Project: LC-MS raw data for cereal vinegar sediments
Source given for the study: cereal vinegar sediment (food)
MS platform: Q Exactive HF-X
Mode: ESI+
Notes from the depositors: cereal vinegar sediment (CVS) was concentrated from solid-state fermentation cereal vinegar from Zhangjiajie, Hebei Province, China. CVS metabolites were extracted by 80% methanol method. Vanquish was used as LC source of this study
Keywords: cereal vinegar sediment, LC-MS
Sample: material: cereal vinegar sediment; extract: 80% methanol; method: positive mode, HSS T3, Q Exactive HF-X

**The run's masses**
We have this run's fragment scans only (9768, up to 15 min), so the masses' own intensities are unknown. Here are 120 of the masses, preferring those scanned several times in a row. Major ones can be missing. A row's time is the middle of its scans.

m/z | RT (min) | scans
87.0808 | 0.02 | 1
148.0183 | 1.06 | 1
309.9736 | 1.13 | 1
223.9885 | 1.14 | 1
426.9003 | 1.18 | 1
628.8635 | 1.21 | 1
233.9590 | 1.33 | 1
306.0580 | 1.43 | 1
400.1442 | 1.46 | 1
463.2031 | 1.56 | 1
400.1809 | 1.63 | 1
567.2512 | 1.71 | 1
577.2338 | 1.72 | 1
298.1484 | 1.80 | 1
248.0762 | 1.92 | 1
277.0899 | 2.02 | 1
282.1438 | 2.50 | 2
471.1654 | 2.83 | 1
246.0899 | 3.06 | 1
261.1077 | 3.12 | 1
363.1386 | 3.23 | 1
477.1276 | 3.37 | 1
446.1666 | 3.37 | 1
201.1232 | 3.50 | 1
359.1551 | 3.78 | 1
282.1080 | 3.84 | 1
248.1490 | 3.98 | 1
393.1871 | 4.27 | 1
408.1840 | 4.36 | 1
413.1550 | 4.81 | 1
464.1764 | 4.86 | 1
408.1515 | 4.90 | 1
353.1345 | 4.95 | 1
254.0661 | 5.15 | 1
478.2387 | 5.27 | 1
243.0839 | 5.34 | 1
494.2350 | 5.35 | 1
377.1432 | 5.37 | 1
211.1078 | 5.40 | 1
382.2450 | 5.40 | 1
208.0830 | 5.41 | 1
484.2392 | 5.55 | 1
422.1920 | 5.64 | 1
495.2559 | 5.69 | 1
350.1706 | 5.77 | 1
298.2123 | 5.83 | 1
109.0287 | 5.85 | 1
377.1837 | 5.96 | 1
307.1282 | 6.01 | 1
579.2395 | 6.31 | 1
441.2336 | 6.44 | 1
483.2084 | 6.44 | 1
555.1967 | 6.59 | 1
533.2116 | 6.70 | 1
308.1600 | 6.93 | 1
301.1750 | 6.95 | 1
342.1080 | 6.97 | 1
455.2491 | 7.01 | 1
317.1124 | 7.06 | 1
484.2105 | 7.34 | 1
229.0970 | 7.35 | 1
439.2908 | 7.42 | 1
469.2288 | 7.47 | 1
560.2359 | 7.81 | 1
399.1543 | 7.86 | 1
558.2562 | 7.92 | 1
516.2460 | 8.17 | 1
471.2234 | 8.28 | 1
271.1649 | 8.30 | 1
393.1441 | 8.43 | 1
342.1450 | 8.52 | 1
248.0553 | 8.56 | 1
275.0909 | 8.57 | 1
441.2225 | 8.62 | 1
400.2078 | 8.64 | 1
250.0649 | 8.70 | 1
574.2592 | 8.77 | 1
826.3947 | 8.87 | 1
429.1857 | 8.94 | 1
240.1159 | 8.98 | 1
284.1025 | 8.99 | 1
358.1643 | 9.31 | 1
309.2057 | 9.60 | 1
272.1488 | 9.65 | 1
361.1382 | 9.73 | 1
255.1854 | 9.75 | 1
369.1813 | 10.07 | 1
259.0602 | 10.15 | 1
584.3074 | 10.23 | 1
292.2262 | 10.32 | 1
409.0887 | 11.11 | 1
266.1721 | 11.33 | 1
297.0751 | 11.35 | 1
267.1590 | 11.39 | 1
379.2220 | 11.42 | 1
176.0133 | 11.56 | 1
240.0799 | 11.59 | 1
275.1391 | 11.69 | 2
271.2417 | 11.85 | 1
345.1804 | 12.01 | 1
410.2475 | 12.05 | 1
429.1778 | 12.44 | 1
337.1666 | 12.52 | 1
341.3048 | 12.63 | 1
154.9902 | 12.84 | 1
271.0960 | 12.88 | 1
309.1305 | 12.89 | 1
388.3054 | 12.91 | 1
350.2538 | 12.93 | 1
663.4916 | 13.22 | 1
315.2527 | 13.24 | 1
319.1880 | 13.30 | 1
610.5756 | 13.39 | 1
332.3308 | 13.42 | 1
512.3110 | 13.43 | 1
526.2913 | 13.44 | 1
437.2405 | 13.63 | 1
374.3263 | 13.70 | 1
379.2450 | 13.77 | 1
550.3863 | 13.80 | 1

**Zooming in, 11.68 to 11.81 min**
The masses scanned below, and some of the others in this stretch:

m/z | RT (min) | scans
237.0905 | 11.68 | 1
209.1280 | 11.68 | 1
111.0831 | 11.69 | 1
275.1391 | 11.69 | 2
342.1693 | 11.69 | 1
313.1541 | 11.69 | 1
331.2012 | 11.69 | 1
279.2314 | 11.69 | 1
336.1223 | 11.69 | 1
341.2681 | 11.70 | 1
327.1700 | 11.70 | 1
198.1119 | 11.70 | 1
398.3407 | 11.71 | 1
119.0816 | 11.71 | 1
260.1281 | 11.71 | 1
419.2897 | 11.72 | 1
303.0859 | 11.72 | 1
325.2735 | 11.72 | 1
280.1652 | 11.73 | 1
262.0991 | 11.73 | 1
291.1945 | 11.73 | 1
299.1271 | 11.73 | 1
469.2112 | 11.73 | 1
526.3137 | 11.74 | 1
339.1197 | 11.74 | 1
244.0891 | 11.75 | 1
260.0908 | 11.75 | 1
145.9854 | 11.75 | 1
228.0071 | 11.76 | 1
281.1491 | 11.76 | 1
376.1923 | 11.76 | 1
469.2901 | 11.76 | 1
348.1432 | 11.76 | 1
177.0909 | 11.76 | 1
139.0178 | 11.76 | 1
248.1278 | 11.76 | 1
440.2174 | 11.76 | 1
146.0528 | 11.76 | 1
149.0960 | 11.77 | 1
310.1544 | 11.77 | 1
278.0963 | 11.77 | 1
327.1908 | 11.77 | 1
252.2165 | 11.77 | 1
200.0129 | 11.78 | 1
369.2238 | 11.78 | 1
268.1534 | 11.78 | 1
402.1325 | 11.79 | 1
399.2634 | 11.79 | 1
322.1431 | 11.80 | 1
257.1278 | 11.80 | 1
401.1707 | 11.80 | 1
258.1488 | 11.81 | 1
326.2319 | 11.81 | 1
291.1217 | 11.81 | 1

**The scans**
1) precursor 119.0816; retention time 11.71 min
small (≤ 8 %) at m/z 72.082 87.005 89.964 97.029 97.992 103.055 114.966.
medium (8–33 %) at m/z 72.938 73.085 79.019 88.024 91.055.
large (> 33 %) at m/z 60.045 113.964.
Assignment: Best ion formula, uncertain: C4H11N2O2+. Another ion of the same compound would help confirm this. Much of the strong signal is not assigned to this ion.

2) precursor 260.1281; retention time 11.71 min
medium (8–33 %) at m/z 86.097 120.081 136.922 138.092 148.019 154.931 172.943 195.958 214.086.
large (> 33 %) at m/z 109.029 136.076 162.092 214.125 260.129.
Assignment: Precursor loses CH2O2 to 214.125, C2H6O to 214.086. Best ion formula, uncertain: C15H18NO3+. Possibly formed in the source.

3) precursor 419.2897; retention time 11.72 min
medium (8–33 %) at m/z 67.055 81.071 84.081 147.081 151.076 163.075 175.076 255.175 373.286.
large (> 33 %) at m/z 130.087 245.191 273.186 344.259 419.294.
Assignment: Precursor loses CH2O2 to 373.286, C2H5NO2 to 344.259. C24H39N2O4+; most likely C24H38N2O4 as [M+H]+. No structure assigned.

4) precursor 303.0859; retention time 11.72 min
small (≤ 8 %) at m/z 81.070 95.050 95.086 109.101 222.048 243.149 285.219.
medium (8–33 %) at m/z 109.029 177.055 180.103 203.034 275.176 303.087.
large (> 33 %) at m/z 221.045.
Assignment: C16H15O6+; most likely C16H14O6 as [M+H]+. No structure assigned.

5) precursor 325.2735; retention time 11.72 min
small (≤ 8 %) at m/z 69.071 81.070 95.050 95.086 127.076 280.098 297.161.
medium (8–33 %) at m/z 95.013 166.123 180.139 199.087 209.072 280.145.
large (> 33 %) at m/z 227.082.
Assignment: Best ion formula, uncertain: C20H37O3+. Another ion of the same compound would help confirm this. Much of the strong signal is not assigned to this ion.

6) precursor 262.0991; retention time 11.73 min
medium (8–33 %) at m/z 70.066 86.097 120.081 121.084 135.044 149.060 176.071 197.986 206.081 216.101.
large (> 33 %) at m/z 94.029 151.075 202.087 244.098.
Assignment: Low-mass fragments fit 120.081 C8H10N+, 94.029 C5H4NO+, 70.066 C4H8N+.

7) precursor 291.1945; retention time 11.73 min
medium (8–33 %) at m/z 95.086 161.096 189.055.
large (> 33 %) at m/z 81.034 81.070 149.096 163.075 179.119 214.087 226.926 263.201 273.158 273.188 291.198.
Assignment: Precursor loses CO to 263.201. Best ion formula, uncertain: C18H27O3+.

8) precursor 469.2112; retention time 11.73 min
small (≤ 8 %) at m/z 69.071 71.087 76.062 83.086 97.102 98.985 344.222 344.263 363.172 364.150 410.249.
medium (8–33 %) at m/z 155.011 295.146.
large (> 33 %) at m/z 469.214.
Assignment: Low-mass fragments fit 97.102 C7H13+, 83.086 C6H11+, 69.071 C5H9+.

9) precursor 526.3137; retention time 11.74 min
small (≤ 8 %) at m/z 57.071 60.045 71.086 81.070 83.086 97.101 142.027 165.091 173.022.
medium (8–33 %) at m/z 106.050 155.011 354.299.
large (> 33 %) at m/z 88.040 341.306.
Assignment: Tentatively the lipid LPS 18:0 (C24H48NO9P, [M+H]+).

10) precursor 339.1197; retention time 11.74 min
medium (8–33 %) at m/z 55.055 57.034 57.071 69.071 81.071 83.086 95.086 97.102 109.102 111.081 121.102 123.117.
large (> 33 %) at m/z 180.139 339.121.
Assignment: Low-mass fragments fit 109.102 C8H13+, 97.102 C7H13+, 95.086 C7H11+, 83.086 C6H11+, 81.071 C6H9+.

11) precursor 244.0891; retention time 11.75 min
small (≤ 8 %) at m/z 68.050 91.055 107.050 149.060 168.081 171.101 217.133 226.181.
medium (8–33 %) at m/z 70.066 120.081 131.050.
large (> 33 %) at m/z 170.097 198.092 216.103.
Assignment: Low-mass fragments fit 170.097 C12H12N+, 91.055 C7H7+.

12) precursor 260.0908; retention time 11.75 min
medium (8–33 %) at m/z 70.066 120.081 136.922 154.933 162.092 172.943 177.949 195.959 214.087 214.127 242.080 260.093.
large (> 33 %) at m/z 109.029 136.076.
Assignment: Precursor loses CH2O2 to 214.087. C14H14NO4+; most likely C14H13NO4 as [M+H]+. No structure assigned.

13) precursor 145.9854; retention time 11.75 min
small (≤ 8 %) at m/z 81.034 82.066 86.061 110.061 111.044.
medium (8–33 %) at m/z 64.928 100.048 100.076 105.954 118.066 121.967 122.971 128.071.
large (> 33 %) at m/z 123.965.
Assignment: Not annotated.

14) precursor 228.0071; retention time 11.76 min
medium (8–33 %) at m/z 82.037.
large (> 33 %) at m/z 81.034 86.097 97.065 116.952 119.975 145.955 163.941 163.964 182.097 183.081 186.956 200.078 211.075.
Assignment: Low-mass fragments fit 81.034 C5H5O+.

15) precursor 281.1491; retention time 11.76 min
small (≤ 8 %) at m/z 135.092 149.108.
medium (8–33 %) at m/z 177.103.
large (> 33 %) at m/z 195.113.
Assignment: Best ion formula, uncertain: C14H21N2O4+.

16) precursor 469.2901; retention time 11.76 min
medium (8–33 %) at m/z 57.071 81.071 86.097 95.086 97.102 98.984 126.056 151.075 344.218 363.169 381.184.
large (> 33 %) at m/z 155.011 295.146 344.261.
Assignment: Low-mass fragments fit 126.056 C6H8NO2+, 97.102 C7H13+, 95.086 C7H11+, 81.071 C6H9+, 57.071 C4H9+.

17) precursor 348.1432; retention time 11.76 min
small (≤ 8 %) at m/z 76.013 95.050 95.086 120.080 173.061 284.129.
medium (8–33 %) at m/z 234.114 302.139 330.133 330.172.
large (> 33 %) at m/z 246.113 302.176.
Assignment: Low-mass fragments fit 95.086 C7H11+, 95.050 C6H7O+.

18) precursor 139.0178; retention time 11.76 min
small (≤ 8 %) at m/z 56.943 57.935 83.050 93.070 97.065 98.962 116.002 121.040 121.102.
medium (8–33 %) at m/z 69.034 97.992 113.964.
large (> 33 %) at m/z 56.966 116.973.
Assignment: Reads as inorganic or metal-containing ion.

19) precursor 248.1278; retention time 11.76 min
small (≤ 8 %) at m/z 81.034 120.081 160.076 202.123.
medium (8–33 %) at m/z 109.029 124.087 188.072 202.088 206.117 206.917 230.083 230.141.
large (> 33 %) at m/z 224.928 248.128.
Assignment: Precursor loses C2H2O to 206.117. Best ion formula, uncertain: C14H18NO3+. Another ion of the same compound would help confirm this.

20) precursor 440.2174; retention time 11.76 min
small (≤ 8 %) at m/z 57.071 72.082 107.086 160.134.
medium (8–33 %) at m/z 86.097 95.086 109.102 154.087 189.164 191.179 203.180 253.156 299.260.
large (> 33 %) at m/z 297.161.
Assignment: Low-mass fragments fit 160.134 C8H18NO2+, 154.087 C8H12NO2+, 109.102 C8H13+, 95.086 C7H11+, 86.097 C5H12N+. Formula candidates: C24H30N3O5+, score 0.72. Top candidate: [M+H]+ of C24H29N3O5.

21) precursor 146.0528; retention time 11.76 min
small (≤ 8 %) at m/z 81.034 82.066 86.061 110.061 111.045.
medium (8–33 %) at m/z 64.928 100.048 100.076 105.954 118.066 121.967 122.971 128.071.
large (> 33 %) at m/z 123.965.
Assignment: Best ion formula, uncertain: C6H9O4+. What was isolated is the M+1 isotope of that ion.

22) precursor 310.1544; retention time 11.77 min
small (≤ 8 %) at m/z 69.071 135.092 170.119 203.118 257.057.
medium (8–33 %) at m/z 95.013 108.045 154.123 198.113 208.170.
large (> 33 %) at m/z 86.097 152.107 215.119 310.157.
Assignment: Low-mass fragments fit 154.123 C9H16NO+, 152.107 C9H14NO+, 108.045 C6H6NO+, 95.013 C5H3O2+, 86.097 C5H12N+. Formula candidates: C18H20N3O2+, score 0.85. Top candidate: [M+H]+ of C18H19N3O2.

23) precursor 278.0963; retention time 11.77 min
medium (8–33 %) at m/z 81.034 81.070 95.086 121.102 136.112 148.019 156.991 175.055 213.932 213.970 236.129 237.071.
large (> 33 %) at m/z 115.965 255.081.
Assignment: Low-mass fragments fit 136.112 C9H14N+, 121.102 C9H13+, 95.086 C7H11+, 81.070 C6H9+, 81.034 C5H5O+.

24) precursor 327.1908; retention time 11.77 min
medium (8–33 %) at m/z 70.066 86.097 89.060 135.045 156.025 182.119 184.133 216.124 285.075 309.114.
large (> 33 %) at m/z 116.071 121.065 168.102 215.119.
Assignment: Low-mass fragments fit 121.065 C8H9O+, 116.071 C5H10NO2+, 89.060 C4H9O2+, 86.097 C5H12N+, 70.066 C4H8N+. Formula candidates: C16H27N2O5+, score 0.53. Top candidate: [M+H]+ of C16H26N2O5.

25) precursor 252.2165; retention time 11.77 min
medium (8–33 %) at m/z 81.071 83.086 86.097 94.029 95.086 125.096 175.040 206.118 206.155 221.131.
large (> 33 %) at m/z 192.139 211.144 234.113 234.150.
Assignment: Unknown.

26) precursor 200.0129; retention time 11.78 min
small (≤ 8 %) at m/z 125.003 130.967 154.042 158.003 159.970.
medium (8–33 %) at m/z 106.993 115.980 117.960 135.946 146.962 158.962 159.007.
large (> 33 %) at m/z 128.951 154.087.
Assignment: Unassigned.

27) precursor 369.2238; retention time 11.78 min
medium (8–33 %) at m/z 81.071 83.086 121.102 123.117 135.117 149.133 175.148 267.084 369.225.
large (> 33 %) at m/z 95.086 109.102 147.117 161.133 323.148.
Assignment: Low-mass fragments fit 161.133 C12H17+, 147.117 C11H15+, 135.117 C10H15+, 109.102 C8H13+, 95.086 C7H11+.

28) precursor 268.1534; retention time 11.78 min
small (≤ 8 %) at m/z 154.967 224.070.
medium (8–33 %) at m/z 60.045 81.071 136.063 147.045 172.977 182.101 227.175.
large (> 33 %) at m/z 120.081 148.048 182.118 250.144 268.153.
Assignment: Precursor loses H2O to 250.144. Low-mass fragments fit 120.081 C8H10N+, 81.071 C6H9+, 60.045 C2H6NO+. Formula candidates: C14H22NO4+, score 0.87. Top candidate: [M+H]+ of C14H21NO4.

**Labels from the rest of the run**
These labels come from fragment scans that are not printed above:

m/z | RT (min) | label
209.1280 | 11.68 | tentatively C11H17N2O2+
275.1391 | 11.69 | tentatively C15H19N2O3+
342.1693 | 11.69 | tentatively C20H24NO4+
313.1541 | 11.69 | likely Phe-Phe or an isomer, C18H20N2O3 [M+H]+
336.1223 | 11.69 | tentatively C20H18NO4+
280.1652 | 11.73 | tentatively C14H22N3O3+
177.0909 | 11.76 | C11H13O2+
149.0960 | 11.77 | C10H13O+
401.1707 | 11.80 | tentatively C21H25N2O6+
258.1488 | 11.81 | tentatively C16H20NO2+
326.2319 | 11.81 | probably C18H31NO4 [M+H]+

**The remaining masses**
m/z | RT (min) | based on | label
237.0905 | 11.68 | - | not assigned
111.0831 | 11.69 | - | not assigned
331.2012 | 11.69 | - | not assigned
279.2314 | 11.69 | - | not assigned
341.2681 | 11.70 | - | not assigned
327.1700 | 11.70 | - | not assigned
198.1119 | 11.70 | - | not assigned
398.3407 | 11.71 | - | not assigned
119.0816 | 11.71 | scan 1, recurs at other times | tentatively C4H11N2O2+ (the spectrum may be mixed) (perhaps background, or a peak's tail)
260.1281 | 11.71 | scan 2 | tentatively C15H18NO3+
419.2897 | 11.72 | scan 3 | probably C24H38N2O4 [M+H]+
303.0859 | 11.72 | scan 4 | probably C16H14O6 [M+H]+
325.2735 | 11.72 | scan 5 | tentatively C20H37O3+ (the spectrum may be mixed)
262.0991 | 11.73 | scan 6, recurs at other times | not assigned (perhaps background, or a peak's tail)
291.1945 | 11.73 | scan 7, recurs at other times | tentatively C18H27O3+ (perhaps background, or a peak's tail)
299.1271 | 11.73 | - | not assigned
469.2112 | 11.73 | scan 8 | not assigned
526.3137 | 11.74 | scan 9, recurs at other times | tentatively LPS 18:0, C24H48NO9P [M+H]+ (perhaps background, or a peak's tail)
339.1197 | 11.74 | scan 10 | not assigned
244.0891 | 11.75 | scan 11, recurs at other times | not assigned (perhaps background, or a peak's tail)
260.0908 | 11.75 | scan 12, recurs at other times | probably C14H13NO4 [M+H]+ (perhaps background, or a peak's tail)
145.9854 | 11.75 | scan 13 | not assigned
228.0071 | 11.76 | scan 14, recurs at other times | not assigned (perhaps background, or a peak's tail)
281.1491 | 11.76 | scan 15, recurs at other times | tentatively C14H21N2O4+ (perhaps background, or a peak's tail)
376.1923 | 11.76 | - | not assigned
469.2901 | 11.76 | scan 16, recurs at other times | not assigned (perhaps background, or a peak's tail)
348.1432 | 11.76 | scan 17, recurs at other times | not assigned (perhaps background, or a peak's tail)
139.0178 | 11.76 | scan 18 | probably an inorganic or metal-containing ion
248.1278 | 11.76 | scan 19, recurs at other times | tentatively C14H18NO3+ (perhaps background, or a peak's tail)
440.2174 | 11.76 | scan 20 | not assigned
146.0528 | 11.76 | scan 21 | perhaps an isotope peak of C6H9O4+
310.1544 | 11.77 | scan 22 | not assigned
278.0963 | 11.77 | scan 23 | not assigned
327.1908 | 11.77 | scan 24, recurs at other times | not assigned (perhaps background, or a peak's tail)
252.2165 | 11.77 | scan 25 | not assigned
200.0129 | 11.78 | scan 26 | not assigned
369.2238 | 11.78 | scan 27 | not assigned
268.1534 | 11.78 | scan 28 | not assigned
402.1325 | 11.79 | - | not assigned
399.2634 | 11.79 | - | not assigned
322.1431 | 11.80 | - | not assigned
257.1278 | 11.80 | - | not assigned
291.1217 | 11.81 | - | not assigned